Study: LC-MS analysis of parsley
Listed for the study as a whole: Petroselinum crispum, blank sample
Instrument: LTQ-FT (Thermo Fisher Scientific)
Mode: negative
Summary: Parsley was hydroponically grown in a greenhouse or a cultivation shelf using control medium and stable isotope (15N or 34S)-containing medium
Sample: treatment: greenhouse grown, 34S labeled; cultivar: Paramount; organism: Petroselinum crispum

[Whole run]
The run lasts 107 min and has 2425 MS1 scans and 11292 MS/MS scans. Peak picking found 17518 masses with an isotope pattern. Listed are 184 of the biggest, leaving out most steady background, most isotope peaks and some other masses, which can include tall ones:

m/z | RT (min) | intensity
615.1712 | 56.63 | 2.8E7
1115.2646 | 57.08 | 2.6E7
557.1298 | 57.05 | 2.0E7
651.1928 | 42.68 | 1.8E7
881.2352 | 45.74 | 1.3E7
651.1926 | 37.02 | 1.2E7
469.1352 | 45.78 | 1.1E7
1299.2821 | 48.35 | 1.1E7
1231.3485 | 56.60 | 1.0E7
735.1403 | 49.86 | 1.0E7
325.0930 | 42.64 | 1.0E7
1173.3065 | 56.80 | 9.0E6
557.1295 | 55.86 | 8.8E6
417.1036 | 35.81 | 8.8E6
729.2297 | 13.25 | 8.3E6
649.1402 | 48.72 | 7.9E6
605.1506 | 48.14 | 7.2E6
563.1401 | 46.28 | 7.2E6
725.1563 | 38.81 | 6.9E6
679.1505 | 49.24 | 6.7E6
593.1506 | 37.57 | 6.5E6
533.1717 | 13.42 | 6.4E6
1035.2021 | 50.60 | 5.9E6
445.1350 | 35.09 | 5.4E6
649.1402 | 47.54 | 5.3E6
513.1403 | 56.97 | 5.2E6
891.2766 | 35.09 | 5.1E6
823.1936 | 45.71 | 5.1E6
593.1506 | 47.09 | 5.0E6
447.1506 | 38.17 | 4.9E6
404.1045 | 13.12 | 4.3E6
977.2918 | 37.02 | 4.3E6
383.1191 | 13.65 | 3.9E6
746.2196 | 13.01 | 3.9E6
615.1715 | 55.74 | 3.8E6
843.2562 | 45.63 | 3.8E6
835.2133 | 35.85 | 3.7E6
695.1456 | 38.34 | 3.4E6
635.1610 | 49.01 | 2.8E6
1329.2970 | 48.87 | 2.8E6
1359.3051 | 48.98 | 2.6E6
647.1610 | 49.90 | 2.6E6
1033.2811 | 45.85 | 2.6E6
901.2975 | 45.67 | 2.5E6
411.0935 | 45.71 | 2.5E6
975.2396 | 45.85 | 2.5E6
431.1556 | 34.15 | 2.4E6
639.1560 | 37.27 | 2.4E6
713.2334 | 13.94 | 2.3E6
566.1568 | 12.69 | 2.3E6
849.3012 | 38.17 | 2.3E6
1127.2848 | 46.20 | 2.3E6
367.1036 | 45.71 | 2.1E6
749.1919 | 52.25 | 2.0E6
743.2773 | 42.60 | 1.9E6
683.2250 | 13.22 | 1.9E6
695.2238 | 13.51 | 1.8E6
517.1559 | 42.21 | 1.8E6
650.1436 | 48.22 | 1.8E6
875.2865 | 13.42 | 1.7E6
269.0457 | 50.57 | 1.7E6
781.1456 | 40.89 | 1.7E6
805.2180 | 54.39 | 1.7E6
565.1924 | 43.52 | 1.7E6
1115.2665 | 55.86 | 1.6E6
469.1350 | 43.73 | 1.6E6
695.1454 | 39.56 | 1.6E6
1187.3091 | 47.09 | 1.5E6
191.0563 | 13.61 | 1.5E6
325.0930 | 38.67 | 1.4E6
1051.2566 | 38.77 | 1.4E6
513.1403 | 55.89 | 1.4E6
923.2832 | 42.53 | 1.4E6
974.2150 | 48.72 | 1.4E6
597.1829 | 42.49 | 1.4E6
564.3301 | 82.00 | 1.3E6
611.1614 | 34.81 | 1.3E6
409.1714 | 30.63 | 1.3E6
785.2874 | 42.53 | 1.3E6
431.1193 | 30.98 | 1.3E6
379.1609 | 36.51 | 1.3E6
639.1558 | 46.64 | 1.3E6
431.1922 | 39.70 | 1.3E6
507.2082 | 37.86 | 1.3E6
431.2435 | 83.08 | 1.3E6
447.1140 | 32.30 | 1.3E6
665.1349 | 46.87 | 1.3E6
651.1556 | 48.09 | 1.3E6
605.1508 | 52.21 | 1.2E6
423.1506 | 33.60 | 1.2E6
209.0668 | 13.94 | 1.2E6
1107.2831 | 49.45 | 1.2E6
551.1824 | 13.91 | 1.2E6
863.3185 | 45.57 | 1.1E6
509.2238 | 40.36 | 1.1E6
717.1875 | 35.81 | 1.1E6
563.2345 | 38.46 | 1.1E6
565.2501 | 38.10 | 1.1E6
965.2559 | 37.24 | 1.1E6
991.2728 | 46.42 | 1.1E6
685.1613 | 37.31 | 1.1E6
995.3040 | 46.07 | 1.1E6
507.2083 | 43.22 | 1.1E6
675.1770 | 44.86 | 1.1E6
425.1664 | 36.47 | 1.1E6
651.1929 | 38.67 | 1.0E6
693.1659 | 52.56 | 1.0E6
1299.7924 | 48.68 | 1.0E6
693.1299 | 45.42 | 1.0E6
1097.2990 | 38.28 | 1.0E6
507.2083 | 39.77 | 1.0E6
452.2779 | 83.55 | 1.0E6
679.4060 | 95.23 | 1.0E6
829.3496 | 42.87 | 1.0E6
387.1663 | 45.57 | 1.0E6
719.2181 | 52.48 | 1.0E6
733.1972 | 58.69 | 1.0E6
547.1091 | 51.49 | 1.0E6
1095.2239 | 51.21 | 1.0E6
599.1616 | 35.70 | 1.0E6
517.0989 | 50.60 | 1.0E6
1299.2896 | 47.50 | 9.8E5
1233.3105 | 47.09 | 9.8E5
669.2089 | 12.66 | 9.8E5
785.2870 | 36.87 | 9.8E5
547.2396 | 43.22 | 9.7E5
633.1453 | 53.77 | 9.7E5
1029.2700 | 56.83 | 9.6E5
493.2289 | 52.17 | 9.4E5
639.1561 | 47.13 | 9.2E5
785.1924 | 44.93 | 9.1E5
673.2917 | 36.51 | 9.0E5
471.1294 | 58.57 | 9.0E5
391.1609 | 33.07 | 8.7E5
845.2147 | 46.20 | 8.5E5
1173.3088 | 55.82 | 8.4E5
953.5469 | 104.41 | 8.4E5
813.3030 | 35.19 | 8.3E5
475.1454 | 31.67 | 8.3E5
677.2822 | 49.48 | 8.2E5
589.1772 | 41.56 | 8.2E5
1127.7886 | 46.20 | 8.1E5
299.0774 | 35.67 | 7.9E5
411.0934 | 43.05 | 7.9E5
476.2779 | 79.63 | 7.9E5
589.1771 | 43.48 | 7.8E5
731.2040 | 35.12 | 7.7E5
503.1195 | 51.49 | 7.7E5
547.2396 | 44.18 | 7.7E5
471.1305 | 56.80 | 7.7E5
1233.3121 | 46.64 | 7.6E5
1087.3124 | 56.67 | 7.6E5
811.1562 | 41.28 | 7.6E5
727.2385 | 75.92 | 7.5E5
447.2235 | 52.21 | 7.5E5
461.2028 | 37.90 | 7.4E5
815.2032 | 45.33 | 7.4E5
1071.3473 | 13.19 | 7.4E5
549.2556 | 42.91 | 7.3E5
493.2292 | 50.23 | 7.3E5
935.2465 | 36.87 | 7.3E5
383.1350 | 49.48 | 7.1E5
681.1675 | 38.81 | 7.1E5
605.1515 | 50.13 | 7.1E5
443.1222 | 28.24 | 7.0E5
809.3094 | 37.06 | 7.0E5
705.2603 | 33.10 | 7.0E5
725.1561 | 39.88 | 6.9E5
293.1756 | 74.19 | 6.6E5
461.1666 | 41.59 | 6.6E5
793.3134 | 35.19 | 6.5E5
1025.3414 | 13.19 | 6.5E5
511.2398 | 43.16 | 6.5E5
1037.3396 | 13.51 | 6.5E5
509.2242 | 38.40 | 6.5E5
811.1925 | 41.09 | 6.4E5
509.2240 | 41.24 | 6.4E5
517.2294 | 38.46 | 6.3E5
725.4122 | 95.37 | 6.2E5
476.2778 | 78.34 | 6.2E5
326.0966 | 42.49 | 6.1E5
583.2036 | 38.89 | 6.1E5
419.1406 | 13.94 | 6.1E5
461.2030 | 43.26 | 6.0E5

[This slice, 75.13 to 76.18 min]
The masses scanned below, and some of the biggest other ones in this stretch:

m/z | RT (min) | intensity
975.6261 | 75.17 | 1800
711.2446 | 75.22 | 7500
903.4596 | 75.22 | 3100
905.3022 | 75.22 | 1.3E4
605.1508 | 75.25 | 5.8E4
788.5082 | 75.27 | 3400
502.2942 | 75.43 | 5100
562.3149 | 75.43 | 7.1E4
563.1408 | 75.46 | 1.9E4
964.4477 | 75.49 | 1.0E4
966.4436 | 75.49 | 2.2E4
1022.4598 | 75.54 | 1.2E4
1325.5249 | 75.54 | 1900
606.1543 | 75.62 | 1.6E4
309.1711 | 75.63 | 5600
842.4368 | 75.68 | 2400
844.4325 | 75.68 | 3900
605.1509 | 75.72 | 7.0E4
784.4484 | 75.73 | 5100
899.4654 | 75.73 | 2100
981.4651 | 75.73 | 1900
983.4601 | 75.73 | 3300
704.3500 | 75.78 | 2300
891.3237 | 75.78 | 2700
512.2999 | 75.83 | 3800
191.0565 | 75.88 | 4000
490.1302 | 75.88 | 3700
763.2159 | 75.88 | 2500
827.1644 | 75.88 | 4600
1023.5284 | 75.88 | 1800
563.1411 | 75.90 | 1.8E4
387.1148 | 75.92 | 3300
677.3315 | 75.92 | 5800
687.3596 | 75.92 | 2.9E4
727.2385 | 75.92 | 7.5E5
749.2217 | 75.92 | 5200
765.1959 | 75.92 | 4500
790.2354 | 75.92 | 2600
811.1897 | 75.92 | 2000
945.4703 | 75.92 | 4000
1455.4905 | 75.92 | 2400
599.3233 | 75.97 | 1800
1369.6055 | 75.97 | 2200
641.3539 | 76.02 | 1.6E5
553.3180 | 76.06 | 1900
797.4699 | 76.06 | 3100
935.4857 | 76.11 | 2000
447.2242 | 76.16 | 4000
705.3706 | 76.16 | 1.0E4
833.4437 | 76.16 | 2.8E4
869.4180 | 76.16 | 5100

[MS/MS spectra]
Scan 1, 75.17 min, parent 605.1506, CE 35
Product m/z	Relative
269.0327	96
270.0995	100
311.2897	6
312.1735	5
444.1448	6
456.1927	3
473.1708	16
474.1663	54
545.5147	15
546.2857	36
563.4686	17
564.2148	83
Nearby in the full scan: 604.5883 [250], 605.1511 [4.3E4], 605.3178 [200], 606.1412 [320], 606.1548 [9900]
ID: The ion is C28H29O15-. A better scan would help confirm this. Much of the strong signal is not assigned to this ion.

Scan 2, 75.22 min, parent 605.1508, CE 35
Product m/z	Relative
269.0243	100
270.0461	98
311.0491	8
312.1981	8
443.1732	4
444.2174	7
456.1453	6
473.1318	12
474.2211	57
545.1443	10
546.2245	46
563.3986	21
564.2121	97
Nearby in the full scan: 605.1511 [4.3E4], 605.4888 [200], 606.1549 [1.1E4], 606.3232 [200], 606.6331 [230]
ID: The ion is C28H29O15-. A better scan would help confirm this. Much of the strong signal is not assigned to this ion.

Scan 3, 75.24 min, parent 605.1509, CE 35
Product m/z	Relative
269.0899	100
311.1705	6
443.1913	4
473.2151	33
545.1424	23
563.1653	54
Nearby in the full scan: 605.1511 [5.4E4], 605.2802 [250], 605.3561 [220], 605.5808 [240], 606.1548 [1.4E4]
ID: The ion is C28H29O15-. A better scan would help confirm this. Much of the strong signal is not assigned to this ion.

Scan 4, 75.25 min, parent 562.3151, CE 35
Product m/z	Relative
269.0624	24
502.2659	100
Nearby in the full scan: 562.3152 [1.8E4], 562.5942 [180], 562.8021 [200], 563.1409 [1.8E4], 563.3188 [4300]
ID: Best ion formula, uncertain: C27H49NO9P-. A better scan would help confirm this.

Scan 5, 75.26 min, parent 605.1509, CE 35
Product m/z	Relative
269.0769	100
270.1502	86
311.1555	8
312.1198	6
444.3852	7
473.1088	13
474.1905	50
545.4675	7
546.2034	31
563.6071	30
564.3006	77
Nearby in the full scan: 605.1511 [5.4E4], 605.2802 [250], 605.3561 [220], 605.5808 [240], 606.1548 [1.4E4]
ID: The ion is C28H29O15-. A better scan would help confirm this. Much of the strong signal is not assigned to this ion.

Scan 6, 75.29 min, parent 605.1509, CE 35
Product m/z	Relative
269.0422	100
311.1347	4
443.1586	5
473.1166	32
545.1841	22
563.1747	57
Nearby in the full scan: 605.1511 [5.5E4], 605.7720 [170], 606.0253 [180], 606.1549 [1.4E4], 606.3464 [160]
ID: The ion is C28H29O15-. A better scan would help confirm this. Much of the strong signal is not assigned to this ion.

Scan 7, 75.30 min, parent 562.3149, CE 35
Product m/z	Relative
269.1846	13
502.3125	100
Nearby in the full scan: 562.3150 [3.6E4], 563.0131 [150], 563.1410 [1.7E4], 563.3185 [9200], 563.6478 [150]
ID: Best ion formula, uncertain: C27H49NO9P-. A better scan would help confirm this.

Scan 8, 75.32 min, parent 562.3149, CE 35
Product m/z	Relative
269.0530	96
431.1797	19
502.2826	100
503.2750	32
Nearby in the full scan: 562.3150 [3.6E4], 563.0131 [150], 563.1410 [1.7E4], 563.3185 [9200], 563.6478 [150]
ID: Best ion formula, uncertain: C27H49NO9P-. A better scan would help confirm this.

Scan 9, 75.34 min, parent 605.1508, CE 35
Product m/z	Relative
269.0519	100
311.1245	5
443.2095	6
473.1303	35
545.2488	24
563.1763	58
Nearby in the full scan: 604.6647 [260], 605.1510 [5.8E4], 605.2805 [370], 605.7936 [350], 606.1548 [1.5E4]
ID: C28H29O15-; most likely C28H30O15 as [M-H]-. No structure assigned. A better scan would help confirm this. Confidence 0.93.
Assigned peaks:
473.1303: C20H25O13- (loss of C8H4O2)
269.0519: C8H13O10-
Structure candidates for C28H30O15 [M-H]-, most likely first:
6''-Acetylapiin, CC(=O)OCC1OC(Oc2cc(O)c3c(=O)cc(-c4ccc(O)cc4)oc3c2)C(OC2OCC(O)(CO)C2O)C(O)C1O 0.14
something else 0.86

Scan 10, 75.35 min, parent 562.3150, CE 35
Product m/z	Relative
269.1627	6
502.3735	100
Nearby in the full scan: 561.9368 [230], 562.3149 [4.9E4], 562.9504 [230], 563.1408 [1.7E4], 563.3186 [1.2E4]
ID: Best ion formula, uncertain: C27H49NO9P-. A better scan would help confirm this. Much of the strong signal is not assigned to this ion.

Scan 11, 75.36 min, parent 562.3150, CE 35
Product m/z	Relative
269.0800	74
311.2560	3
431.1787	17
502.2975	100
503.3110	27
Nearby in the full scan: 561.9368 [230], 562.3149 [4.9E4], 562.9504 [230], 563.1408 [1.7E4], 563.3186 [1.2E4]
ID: Best ion formula, uncertain: C27H49NO9P-. A better scan would help confirm this.

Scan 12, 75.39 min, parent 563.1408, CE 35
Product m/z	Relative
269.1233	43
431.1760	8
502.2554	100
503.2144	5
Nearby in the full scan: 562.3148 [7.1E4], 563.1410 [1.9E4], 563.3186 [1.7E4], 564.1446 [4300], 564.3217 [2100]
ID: Best ion formula, uncertain: C26H27O14-. Much of the strong signal is not assigned to this ion.

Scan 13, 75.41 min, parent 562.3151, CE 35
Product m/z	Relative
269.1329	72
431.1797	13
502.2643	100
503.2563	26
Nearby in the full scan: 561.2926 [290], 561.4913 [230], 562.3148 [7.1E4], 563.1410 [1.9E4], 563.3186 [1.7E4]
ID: Best ion formula, uncertain: C27H49NO9P-. A better scan would help confirm this. Much of the strong signal is not assigned to this ion.

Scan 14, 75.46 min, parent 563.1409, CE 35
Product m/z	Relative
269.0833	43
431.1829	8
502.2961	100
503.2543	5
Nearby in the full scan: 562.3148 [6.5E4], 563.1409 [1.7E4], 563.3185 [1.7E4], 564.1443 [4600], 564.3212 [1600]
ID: Best ion formula, uncertain: C26H27O14-. Much of the strong signal is not assigned to this ion. The spectrum may be mixed.

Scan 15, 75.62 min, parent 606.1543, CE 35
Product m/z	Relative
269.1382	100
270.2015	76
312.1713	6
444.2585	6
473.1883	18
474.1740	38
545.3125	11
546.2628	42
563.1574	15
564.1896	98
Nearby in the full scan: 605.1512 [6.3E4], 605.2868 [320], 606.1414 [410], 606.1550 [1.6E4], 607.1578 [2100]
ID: The ion is C28H29O15-. The selected precursor is its M+1 isotope peak.

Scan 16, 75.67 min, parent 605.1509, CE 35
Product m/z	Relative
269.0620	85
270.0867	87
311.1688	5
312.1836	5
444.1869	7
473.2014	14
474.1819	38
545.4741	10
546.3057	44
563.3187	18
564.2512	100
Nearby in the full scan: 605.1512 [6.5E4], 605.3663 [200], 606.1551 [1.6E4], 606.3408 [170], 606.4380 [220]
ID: The ion is C28H29O15-. A better scan would help confirm this. Much of the strong signal is not assigned to this ion.

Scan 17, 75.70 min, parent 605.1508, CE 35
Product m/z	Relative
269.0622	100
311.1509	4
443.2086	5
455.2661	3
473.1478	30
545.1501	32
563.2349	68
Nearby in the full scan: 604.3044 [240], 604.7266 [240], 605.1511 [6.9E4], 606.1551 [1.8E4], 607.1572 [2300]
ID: The ion is C28H29O15-.

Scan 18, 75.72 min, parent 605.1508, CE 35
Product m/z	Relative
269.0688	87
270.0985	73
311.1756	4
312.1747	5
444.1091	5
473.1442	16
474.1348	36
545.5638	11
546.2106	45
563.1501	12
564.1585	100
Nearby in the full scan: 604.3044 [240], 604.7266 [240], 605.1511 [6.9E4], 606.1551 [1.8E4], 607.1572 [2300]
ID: The ion is C28H29O15-. A better scan would help confirm this. Much of the strong signal is not assigned to this ion.

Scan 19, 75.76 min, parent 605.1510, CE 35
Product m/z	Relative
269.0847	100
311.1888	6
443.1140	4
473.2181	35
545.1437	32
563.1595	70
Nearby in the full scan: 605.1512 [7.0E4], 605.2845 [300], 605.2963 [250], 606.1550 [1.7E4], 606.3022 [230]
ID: The ion is C28H29O15-. A better scan would help confirm this. Much of the strong signal is not assigned to this ion.

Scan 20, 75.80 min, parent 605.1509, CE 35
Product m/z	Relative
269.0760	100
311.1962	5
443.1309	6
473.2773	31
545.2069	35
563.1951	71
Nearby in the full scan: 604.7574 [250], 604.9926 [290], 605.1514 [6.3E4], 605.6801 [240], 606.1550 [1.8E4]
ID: The ion is C28H29O15-. A better scan would help confirm this. Much of the strong signal is not assigned to this ion.

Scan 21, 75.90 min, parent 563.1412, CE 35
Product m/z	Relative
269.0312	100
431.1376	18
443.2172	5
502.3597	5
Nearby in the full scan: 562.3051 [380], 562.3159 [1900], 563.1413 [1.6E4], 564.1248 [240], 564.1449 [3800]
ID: Best ion formula, uncertain: C26H27O14-. Confidence 0.66.
Assigned peaks:
269.0312: C11H9O8-

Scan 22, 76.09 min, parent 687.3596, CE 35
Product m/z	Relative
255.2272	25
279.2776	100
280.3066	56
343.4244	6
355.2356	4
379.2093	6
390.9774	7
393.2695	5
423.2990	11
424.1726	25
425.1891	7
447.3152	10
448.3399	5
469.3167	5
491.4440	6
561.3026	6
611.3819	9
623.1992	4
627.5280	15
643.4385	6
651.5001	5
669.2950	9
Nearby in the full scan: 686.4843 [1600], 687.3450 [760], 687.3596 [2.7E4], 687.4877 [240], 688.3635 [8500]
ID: Best ion formula, uncertain: C34H55O14-. Much of the strong signal is not assigned to this ion.

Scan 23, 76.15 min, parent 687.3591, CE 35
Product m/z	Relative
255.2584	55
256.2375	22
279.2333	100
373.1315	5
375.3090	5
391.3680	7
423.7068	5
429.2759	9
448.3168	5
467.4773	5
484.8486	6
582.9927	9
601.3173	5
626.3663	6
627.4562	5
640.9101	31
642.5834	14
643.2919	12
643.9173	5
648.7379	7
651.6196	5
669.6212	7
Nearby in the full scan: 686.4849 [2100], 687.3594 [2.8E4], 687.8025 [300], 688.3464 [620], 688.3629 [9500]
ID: Best ion formula, uncertain: C34H55O14-. Much of the strong signal is not assigned to this ion.

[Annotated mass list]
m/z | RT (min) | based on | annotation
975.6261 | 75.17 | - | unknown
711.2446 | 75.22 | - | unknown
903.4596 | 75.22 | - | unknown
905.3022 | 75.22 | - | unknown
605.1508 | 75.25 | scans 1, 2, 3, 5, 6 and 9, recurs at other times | probably C28H30O15 [M-H]- (perhaps background, or a peak's tail)
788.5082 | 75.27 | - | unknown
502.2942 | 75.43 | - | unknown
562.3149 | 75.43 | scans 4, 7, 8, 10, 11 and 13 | tentatively C27H49NO9P-
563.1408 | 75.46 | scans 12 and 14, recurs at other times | tentatively C26H27O14- (the spectrum may be mixed) (perhaps background, or a peak's tail)
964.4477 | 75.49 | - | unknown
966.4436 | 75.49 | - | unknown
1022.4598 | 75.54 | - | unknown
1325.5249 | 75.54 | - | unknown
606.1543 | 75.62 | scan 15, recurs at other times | perhaps an isotope peak of C28H29O15- (perhaps background, or a peak's tail)
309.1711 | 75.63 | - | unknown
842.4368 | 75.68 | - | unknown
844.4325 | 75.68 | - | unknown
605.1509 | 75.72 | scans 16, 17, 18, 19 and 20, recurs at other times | probably C28H29O15- (the spectrum may be mixed) (perhaps background, or a peak's tail)
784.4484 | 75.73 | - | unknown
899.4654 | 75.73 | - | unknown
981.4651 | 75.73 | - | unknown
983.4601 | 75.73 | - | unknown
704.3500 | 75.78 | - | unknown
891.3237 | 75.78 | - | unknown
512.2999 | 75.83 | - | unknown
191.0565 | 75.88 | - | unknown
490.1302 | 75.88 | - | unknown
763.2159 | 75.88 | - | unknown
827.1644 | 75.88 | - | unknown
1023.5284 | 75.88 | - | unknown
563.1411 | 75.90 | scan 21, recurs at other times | tentatively C26H27O14- (perhaps background, or a peak's tail)
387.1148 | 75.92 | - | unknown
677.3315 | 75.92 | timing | probably [M+Cl]- of the molecule that gives 687.3596 (tentatively C33H54O12)
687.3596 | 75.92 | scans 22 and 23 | tentatively C34H55O14- (the spectrum may be mixed), which with 641.3539 and 677.3315 fits [M+HCOO]- of C33H54O12
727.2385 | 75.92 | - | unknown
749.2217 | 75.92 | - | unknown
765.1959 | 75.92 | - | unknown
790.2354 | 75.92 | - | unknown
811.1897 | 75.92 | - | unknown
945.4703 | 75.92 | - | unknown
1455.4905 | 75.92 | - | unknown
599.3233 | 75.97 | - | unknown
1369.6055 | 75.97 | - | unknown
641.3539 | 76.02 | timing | probably [M-H]- of the molecule that gives 687.3596 (tentatively C33H54O12)
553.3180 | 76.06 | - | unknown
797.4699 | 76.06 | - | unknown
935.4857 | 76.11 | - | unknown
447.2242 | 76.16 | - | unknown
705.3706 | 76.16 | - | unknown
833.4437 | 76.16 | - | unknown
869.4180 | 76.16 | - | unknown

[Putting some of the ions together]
- At 75.92 min, 3 masses probably come from one molecule, C33H54O12: 687.3596 [M+HCOO]-, 641.3539 [M-H]- and 677.3315 [M+Cl]-.